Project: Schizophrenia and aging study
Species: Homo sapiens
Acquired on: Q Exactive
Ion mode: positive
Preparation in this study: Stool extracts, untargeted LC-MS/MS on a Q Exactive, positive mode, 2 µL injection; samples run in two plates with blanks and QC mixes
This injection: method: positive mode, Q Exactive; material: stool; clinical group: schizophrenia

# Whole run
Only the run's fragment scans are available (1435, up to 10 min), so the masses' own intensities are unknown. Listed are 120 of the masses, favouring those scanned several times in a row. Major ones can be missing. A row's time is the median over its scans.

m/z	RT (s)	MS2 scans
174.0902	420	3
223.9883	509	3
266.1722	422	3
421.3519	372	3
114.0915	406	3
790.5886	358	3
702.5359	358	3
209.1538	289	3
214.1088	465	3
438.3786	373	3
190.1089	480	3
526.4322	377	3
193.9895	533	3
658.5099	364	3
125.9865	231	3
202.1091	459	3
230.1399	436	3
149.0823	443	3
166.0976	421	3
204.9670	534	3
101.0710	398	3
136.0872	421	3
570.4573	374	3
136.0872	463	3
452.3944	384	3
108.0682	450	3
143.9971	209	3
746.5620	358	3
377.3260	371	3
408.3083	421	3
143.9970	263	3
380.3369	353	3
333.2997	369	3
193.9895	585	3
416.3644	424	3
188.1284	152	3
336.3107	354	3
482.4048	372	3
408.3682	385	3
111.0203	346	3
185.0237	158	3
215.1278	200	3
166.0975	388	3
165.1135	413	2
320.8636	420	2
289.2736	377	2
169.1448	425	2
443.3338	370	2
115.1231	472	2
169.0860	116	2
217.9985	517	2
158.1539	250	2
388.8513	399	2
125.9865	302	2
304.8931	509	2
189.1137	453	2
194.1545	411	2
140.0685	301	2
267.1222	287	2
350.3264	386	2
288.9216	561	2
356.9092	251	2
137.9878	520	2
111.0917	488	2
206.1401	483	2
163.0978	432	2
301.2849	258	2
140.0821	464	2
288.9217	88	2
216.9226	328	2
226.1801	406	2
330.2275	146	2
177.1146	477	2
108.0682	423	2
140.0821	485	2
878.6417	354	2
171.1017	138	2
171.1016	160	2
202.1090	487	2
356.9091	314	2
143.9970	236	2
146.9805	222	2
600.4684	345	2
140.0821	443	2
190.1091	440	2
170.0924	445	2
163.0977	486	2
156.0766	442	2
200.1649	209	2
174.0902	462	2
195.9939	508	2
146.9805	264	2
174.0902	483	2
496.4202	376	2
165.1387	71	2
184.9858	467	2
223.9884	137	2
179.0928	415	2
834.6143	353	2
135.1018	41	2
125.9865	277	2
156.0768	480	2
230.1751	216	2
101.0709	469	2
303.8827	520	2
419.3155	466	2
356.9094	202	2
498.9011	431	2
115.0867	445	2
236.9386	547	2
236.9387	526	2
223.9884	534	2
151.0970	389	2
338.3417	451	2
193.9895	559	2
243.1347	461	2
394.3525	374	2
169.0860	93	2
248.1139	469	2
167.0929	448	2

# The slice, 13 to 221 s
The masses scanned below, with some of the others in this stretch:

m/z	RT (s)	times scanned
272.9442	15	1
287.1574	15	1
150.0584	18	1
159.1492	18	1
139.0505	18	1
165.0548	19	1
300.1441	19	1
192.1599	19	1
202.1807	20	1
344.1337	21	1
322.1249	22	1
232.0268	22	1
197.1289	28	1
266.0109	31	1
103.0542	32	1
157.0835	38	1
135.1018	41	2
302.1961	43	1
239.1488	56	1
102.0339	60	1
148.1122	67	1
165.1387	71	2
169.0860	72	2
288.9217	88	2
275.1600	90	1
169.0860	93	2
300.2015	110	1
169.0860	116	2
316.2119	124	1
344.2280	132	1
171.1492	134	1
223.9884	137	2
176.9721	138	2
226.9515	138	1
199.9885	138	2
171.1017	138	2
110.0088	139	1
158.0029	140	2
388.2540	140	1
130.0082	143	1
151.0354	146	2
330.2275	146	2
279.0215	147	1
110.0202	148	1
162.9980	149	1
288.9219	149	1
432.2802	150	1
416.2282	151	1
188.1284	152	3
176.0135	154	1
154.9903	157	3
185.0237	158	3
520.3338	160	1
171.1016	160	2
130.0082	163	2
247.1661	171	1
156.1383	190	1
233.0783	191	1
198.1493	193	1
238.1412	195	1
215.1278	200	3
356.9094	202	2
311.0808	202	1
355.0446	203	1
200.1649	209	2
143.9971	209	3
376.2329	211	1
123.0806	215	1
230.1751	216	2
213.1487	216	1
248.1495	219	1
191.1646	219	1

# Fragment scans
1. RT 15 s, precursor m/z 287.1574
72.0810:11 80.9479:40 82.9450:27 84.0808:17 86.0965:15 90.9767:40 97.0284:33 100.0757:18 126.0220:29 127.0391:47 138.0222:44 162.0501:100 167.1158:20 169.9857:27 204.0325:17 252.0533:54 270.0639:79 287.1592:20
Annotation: Ion formula C11H24N2NaO5+; adduct and structure open. This ion alone may not settle the call.

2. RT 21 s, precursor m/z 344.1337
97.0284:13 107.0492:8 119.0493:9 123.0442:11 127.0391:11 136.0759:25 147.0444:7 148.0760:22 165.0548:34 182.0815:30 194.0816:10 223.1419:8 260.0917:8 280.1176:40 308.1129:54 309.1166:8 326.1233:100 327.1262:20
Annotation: C15H22NO8+; most likely C15H21NO8 as [M+H]+. No structure assigned. (p = 0.97).
Structure candidates for C15H21NO8 [M+H]+, most likely first: N-(1-deoxy-fructopyranos-1-yl)-tyrosine betaine, O=C(O)C(Cc1ccc(O)cc1)NCC1(O)OCC(O)C(O)C1O, p=18%; N-Fructosyl tyrosine, O=C(O)C(Cc1ccc(O)cc1)NCC1(O)OC(CO)C(O)C1O, p=17%; O=C(O)C(Cc1ccc(O)cc1)NCC(=O)C(O)C(O)C(O)CO, p=3%; not listed, p=62%
Peak assignments: 97.0284 C5H5O2+; 107.0492 C7H7O+; 119.0493 C8H7O+; 123.0442 C7H7O2+; 127.0391 C6H7O3+; 136.0759 C8H10NO+; 147.0444 C9H7O2+; 148.0760 C9H10NO+; 165.0548 C9H9O3+; 182.0815 C9H12NO3+; 194.0816 C10H12NO3+; 260.0917 C14H14NO4+; 280.1176 C14H18NO5+ loss of CH2O2 + H2O; 308.1129 C15H18NO6+ loss of 2 H2O; 326.1233 C15H20NO7+ loss of H2O

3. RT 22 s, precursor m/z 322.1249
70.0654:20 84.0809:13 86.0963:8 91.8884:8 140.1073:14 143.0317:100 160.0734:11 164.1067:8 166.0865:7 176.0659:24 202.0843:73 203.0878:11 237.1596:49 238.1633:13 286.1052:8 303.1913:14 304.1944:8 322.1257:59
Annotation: Neutral losses: C6H10O4 to 176.0659. Small ions: 140.1073 C8H14NO+, 86.0963 C5H12N+, 84.0809 C5H10N+, 70.0654 C4H8N+. Often a marker: 70.0654 (proline immonium); isomers are possible. No formula scored well. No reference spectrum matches.

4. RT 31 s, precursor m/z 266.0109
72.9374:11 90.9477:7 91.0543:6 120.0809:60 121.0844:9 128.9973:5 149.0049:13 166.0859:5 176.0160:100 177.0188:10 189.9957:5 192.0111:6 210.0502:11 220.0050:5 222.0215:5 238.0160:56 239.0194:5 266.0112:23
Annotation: Neutral losses: CO to 238.0160. Small ions: 91.0543 C7H7+. No formula scored well. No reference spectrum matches.

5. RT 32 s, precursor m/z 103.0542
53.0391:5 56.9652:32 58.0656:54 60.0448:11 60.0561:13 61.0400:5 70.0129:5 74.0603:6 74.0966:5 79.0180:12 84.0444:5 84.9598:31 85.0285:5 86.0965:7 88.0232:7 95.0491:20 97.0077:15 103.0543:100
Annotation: Small ions: 53.0391 C4H5+. No formula scored well. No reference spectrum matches.

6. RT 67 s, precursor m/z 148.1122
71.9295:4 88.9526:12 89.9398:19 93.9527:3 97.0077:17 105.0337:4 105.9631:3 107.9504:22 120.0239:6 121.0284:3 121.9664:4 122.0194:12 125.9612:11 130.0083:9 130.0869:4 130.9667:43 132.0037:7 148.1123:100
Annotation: Ion formula C10H14N+; adduct and structure open. This ion alone may not settle the call. Some main peaks are unassigned, so the spectrum may be mixed.

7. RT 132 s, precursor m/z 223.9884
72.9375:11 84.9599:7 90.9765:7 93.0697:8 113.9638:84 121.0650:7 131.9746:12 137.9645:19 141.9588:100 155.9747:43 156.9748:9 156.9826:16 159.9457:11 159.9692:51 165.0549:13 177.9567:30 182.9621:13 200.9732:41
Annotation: Likely inorganic or metal-containing ion. (p = 0.80)

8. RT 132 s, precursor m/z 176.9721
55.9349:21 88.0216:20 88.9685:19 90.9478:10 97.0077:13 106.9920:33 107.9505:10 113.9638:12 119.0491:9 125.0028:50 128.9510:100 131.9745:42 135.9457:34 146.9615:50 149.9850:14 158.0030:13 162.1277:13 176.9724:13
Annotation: Likely inorganic or metal-containing ion. (p = 0.80)

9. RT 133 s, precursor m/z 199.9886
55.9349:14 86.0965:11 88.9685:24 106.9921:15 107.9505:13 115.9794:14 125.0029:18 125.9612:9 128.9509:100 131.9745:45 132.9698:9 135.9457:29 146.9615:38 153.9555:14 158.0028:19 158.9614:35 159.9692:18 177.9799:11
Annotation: Likely inorganic or metal-containing ion. (p = 0.80)

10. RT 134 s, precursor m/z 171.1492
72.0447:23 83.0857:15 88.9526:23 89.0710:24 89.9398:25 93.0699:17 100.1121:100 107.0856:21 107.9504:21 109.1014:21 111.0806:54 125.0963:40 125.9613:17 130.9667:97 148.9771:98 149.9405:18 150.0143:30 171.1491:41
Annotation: C9H19N2O+; most likely C9H18N2O as [M+H]+. No structure assigned. (p = 0.81).
Peak assignments: 72.0447 C3H6NO+ loss of C6H13N; 83.0857 C6H11+ loss of C3H8N2O; 89.0710 C3H9N2O+ loss of C6H10; 93.0699 C7H9+; 100.1121 C6H14N+ loss of C3H5NO; 107.0856 C8H11+; 109.1014 C8H13+ loss of CH6N2O; 111.0806 C7H11O+ loss of C2H8N2; 125.0963 C8H13O+ loss of CH6N2; 171.1491 C9H19N2O+ (precursor)

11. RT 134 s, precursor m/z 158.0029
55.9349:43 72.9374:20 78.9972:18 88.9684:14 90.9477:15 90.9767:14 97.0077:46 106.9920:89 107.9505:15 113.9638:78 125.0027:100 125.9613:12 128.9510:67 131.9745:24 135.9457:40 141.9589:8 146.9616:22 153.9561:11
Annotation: Likely iron adduct ion: FeC5H10O2+. This scan alone may not settle the call. (p = 0.95)

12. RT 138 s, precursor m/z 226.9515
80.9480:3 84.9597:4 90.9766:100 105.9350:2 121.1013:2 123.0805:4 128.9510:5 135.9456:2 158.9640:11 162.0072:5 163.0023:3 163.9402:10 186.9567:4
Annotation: Likely salt cluster ion. (p = 0.80)

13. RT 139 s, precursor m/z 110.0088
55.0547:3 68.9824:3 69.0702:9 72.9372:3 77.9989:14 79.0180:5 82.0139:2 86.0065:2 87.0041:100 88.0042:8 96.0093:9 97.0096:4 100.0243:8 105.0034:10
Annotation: Likely magnesium adduct ion: MgC3H4NO2+. (p = 0.94)

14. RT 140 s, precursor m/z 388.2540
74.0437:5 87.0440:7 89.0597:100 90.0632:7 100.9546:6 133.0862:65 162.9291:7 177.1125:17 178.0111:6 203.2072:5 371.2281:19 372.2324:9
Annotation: [M+NH4]+ of C16H34O9, probably Octaethylene glycol, OCCOCCOCCOCCOCCOCCOCCOCCO. (p = 0.88).
Structure candidates for C16H34O9 [M+NH4]+, most likely first: Octaethylene glycol, OCCOCCOCCOCCOCCOCCOCCOCCO, p=88%; not listed, p=12%
Peak assignments: 87.0440 C4H7O2+; 89.0597 C4H9O2+ from *CCOCCO; 133.0862 C6H13O3+ from *CCOCCOCCO; 177.1125 C8H17O4+ from *CCOCCOCCOCCO; 371.2281 C16H35O9+ loss of NH3

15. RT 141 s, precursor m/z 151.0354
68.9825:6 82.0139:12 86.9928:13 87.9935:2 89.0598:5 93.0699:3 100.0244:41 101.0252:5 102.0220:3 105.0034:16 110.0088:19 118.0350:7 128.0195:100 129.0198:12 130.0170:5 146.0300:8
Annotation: Likely magnesium adduct ion: MgC5H7N2O2+. (p = 0.79)

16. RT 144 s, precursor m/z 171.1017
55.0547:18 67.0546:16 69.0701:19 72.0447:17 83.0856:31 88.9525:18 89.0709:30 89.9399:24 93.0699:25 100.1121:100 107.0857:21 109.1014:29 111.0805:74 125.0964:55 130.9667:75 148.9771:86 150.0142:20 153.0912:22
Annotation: C9H15O3+; most likely C9H14O3 as [M+H]+. No structure assigned. Some main peaks are unassigned, so the spectrum may be mixed.

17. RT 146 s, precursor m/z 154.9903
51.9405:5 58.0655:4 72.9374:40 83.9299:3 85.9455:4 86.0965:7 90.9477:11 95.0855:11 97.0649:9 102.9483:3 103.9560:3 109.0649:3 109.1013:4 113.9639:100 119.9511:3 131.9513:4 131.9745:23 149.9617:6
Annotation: Likely inorganic or metal-containing ion. (p = 0.80)

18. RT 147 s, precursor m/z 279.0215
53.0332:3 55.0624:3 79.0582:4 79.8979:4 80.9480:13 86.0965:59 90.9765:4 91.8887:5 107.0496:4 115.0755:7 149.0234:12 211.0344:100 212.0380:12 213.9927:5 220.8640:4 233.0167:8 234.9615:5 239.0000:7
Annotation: No formula scored well. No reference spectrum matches.

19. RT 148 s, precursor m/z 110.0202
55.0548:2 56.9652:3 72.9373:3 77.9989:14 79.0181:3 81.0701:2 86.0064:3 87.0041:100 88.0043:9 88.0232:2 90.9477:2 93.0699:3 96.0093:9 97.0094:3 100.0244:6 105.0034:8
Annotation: Likely inorganic or metal-containing ion. This scan alone may not settle the call. (p = 0.89)

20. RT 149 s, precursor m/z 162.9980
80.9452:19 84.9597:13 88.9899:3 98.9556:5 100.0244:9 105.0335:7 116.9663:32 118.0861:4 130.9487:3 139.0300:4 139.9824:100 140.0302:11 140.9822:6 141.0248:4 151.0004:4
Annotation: Likely inorganic or metal-containing ion. (p = 0.80)

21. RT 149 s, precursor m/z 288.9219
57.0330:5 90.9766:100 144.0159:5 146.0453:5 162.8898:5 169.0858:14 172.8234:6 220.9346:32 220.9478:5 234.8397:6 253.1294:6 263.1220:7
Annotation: Likely inorganic or metal-containing ion. This scan alone may not settle the call. (p = 0.78)

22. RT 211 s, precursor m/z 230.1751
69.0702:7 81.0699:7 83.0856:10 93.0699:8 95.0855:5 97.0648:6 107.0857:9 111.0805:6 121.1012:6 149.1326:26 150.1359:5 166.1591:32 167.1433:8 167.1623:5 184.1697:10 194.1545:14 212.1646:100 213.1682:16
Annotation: C12H24NO3+; most likely C12H23NO3 as [M+H]+. No structure assigned. (p = 0.97).
Structure candidates for C12H23NO3 [M+H]+, most likely first: 12-amino-12-oxododecanoic acid, NC(=O)CCCCCCCCCCC(=O)O (in silico), p=21%; not listed, p=79%
Peak assignments: 69.0702 C5H9+; 81.0699 C6H9+; 83.0856 C6H11+; 93.0699 C7H9+; 95.0855 C7H11+; 97.0648 C6H9O+; 107.0857 C8H11+; 111.0805 C7H11O+; 121.1012 C9H13+; 149.1326 C11H17+; 166.1591 C11H20N+ loss of CH2O2 + H2O; 167.1433 C11H19O+ loss of CH5NO2; 184.1697 C11H22NO+ loss of CH2O2; 194.1545 C12H20NO+ loss of 2 H2O; 212.1646 C12H22NO2+ loss of H2O

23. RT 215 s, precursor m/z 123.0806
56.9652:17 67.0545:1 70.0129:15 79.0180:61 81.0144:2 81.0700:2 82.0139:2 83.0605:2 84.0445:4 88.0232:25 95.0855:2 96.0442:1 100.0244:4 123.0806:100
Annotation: C8H11O+; most likely C8H10O as [M+H]+. No structure assigned. (p = 0.99).
Peak assignments: 79.0180 C5H3O+ loss of C3H8; 123.0806 C8H11O+ (precursor)

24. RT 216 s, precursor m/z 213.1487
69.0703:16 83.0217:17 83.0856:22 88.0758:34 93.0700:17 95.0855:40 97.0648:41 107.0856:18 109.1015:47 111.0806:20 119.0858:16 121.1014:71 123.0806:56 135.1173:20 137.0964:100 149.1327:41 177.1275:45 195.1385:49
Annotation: Elutes with scan 22, and the two masses fit one molecule, C12H23NO3, as [M+H]+ there and [M+H-NH3]+ here. So this ion is probably C12H21O3+.
Peak assignments: 69.0703 C5H9+; 83.0856 C6H11+; 93.0700 C7H9+; 95.0855 C7H11+; 97.0648 C6H9O+; 107.0856 C8H11+; 109.1015 C8H13+; 111.0806 C7H11O+; 119.0858 C9H11+; 121.1014 C9H13+ loss of C3H8O3; 123.0806 C8H11O+ loss of C4H10O2; 135.1173 C10H15+ loss of C2H6O3; 137.0964 C9H13O+ loss of C3H8O2; 149.1327 C11H17+ loss of CH2O2 + H2O; 177.1275 C12H17O+ loss of 2 H2O; 195.1385 C12H19O2+ loss of H2O

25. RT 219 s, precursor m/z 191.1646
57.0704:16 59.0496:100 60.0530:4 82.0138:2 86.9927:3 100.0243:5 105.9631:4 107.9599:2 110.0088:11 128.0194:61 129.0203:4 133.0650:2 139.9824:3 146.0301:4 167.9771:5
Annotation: C10H23O3+; most likely C10H22O3 as [M+H]+. No structure assigned. (p = 0.91).
Structure candidates for C10H22O3 [M+H]+, most likely first: 1-(1-butoxypropan-2-yloxy)propan-2-ol, CCCCOCC(C)OCC(C)O, p=27%; 2-(2-butoxypropoxy)propan-1-ol, CCCCOC(C)COC(C)CO, p=5%; 3-(3-butoxypropoxy)propan-1-ol, CCCCOCCCOCCCO (in silico), p=3%; 1-(2-butoxypropoxy)propan-2-ol, CCCCOC(C)COCC(C)O, p=3%; not listed, p=62%
Peak assignments: 57.0704 C4H9+; 59.0496 C3H7O+

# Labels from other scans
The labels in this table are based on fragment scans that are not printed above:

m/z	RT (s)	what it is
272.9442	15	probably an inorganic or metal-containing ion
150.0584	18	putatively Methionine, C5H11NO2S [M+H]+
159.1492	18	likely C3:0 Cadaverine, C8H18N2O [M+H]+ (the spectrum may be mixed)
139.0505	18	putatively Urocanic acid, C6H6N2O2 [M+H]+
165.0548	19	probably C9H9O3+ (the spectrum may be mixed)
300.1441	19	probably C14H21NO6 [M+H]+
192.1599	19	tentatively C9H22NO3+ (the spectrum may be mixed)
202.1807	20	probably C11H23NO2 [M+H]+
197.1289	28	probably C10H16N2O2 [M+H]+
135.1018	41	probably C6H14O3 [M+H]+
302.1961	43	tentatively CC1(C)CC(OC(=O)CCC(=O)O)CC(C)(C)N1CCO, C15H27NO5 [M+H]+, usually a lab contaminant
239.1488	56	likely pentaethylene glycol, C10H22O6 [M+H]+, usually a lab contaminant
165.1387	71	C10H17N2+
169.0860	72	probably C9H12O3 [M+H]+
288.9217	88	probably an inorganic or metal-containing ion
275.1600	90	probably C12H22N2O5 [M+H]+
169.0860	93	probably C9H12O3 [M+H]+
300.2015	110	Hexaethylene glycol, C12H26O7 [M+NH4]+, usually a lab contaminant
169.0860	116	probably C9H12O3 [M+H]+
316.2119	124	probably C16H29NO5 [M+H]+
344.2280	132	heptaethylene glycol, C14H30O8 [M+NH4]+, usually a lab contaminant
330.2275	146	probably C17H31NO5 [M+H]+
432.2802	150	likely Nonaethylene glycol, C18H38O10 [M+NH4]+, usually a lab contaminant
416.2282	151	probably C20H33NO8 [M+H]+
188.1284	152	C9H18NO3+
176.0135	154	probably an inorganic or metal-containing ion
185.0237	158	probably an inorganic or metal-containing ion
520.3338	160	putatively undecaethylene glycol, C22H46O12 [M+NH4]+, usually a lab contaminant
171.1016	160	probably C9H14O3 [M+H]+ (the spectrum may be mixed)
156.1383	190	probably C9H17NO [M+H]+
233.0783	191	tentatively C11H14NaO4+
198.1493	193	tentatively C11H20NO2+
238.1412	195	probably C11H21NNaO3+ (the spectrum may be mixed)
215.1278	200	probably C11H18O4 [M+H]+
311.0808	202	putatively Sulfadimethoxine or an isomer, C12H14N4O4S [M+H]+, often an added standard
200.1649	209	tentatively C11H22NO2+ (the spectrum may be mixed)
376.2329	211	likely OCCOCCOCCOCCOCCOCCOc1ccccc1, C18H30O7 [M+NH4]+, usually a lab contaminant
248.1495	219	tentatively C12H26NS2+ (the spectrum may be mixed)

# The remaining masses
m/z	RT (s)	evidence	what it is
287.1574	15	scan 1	probably C11H24N2NaO5+
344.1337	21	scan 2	probably C15H21NO8 [M+H]+
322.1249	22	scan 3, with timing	probably [M+Na]+ of the molecule that gives 300.1441 (C14H21NO6)
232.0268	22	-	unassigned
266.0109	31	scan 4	unassigned
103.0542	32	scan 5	unassigned
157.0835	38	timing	probably [M+Na]+ of the molecule that gives 135.1018 (C6H14O3)
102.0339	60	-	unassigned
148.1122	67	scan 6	probably C10H14N+ (the spectrum may be mixed)
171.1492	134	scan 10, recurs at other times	probably C9H18N2O [M+H]+ (perhaps background, or a peak's tail)
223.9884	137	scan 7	probably an inorganic or metal-containing ion
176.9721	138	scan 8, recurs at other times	probably an inorganic or metal-containing ion (perhaps background, or a peak's tail)
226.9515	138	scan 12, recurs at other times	probably a salt cluster ion (perhaps background, or a peak's tail)
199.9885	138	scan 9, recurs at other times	probably an inorganic or metal-containing ion (perhaps background, or a peak's tail)
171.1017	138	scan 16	probably C9H14O3 [M+H]+ (the spectrum may be mixed)
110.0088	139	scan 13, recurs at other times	probably a magnesium adduct ion (perhaps background, or a peak's tail)
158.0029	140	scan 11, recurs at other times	probably an iron adduct ion (perhaps background, or a peak's tail)
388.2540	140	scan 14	likely Octaethylene glycol, C16H34O9 [M+NH4]+, usually a lab contaminant
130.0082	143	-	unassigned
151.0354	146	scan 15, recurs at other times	probably a magnesium adduct ion (perhaps background, or a peak's tail)
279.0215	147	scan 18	unassigned
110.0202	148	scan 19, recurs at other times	probably an inorganic or metal-containing ion (perhaps background, or a peak's tail)
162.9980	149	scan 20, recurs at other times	probably an inorganic or metal-containing ion (perhaps background, or a peak's tail)
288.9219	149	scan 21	probably an inorganic or metal-containing ion
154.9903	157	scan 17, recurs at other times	probably an inorganic or metal-containing ion (perhaps background, or a peak's tail)
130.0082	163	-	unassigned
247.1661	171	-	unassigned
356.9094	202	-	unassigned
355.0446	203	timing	probably [M+2Na-H]+ of the molecule that gives 311.0808 (putatively Sulfadimethoxine or an isomer), often an added standard
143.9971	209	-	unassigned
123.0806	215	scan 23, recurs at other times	probably C8H10O [M+H]+ (perhaps background, or a peak's tail)
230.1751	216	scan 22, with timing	probably [M+NH4]+ of the molecule that gives 213.1487 (C12H20O3)
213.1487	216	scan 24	probably C12H20O3 [M+H]+
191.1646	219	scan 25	probably C10H22O3 [M+H]+

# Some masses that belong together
- At 19 s, 2 masses probably come from one molecule, C14H21NO6: 300.1441 [M+H]+ and 322.1249 [M+Na]+.
- At 41 s, 2 masses probably come from one molecule, C6H14O3: 135.1018 [M+H]+ and 157.0835 [M+Na]+.
- At 202 s, 2 masses probably come from one molecule, putatively Sulfadimethoxine or an isomer (C12H14N4O4S), often an added standard: 311.0808 [M+H]+ and 355.0446 [M+2Na-H]+.
- At 216 s, 2 masses probably come from one molecule, C12H20O3: 213.1487 [M+H]+ and 230.1751 [M+NH4]+.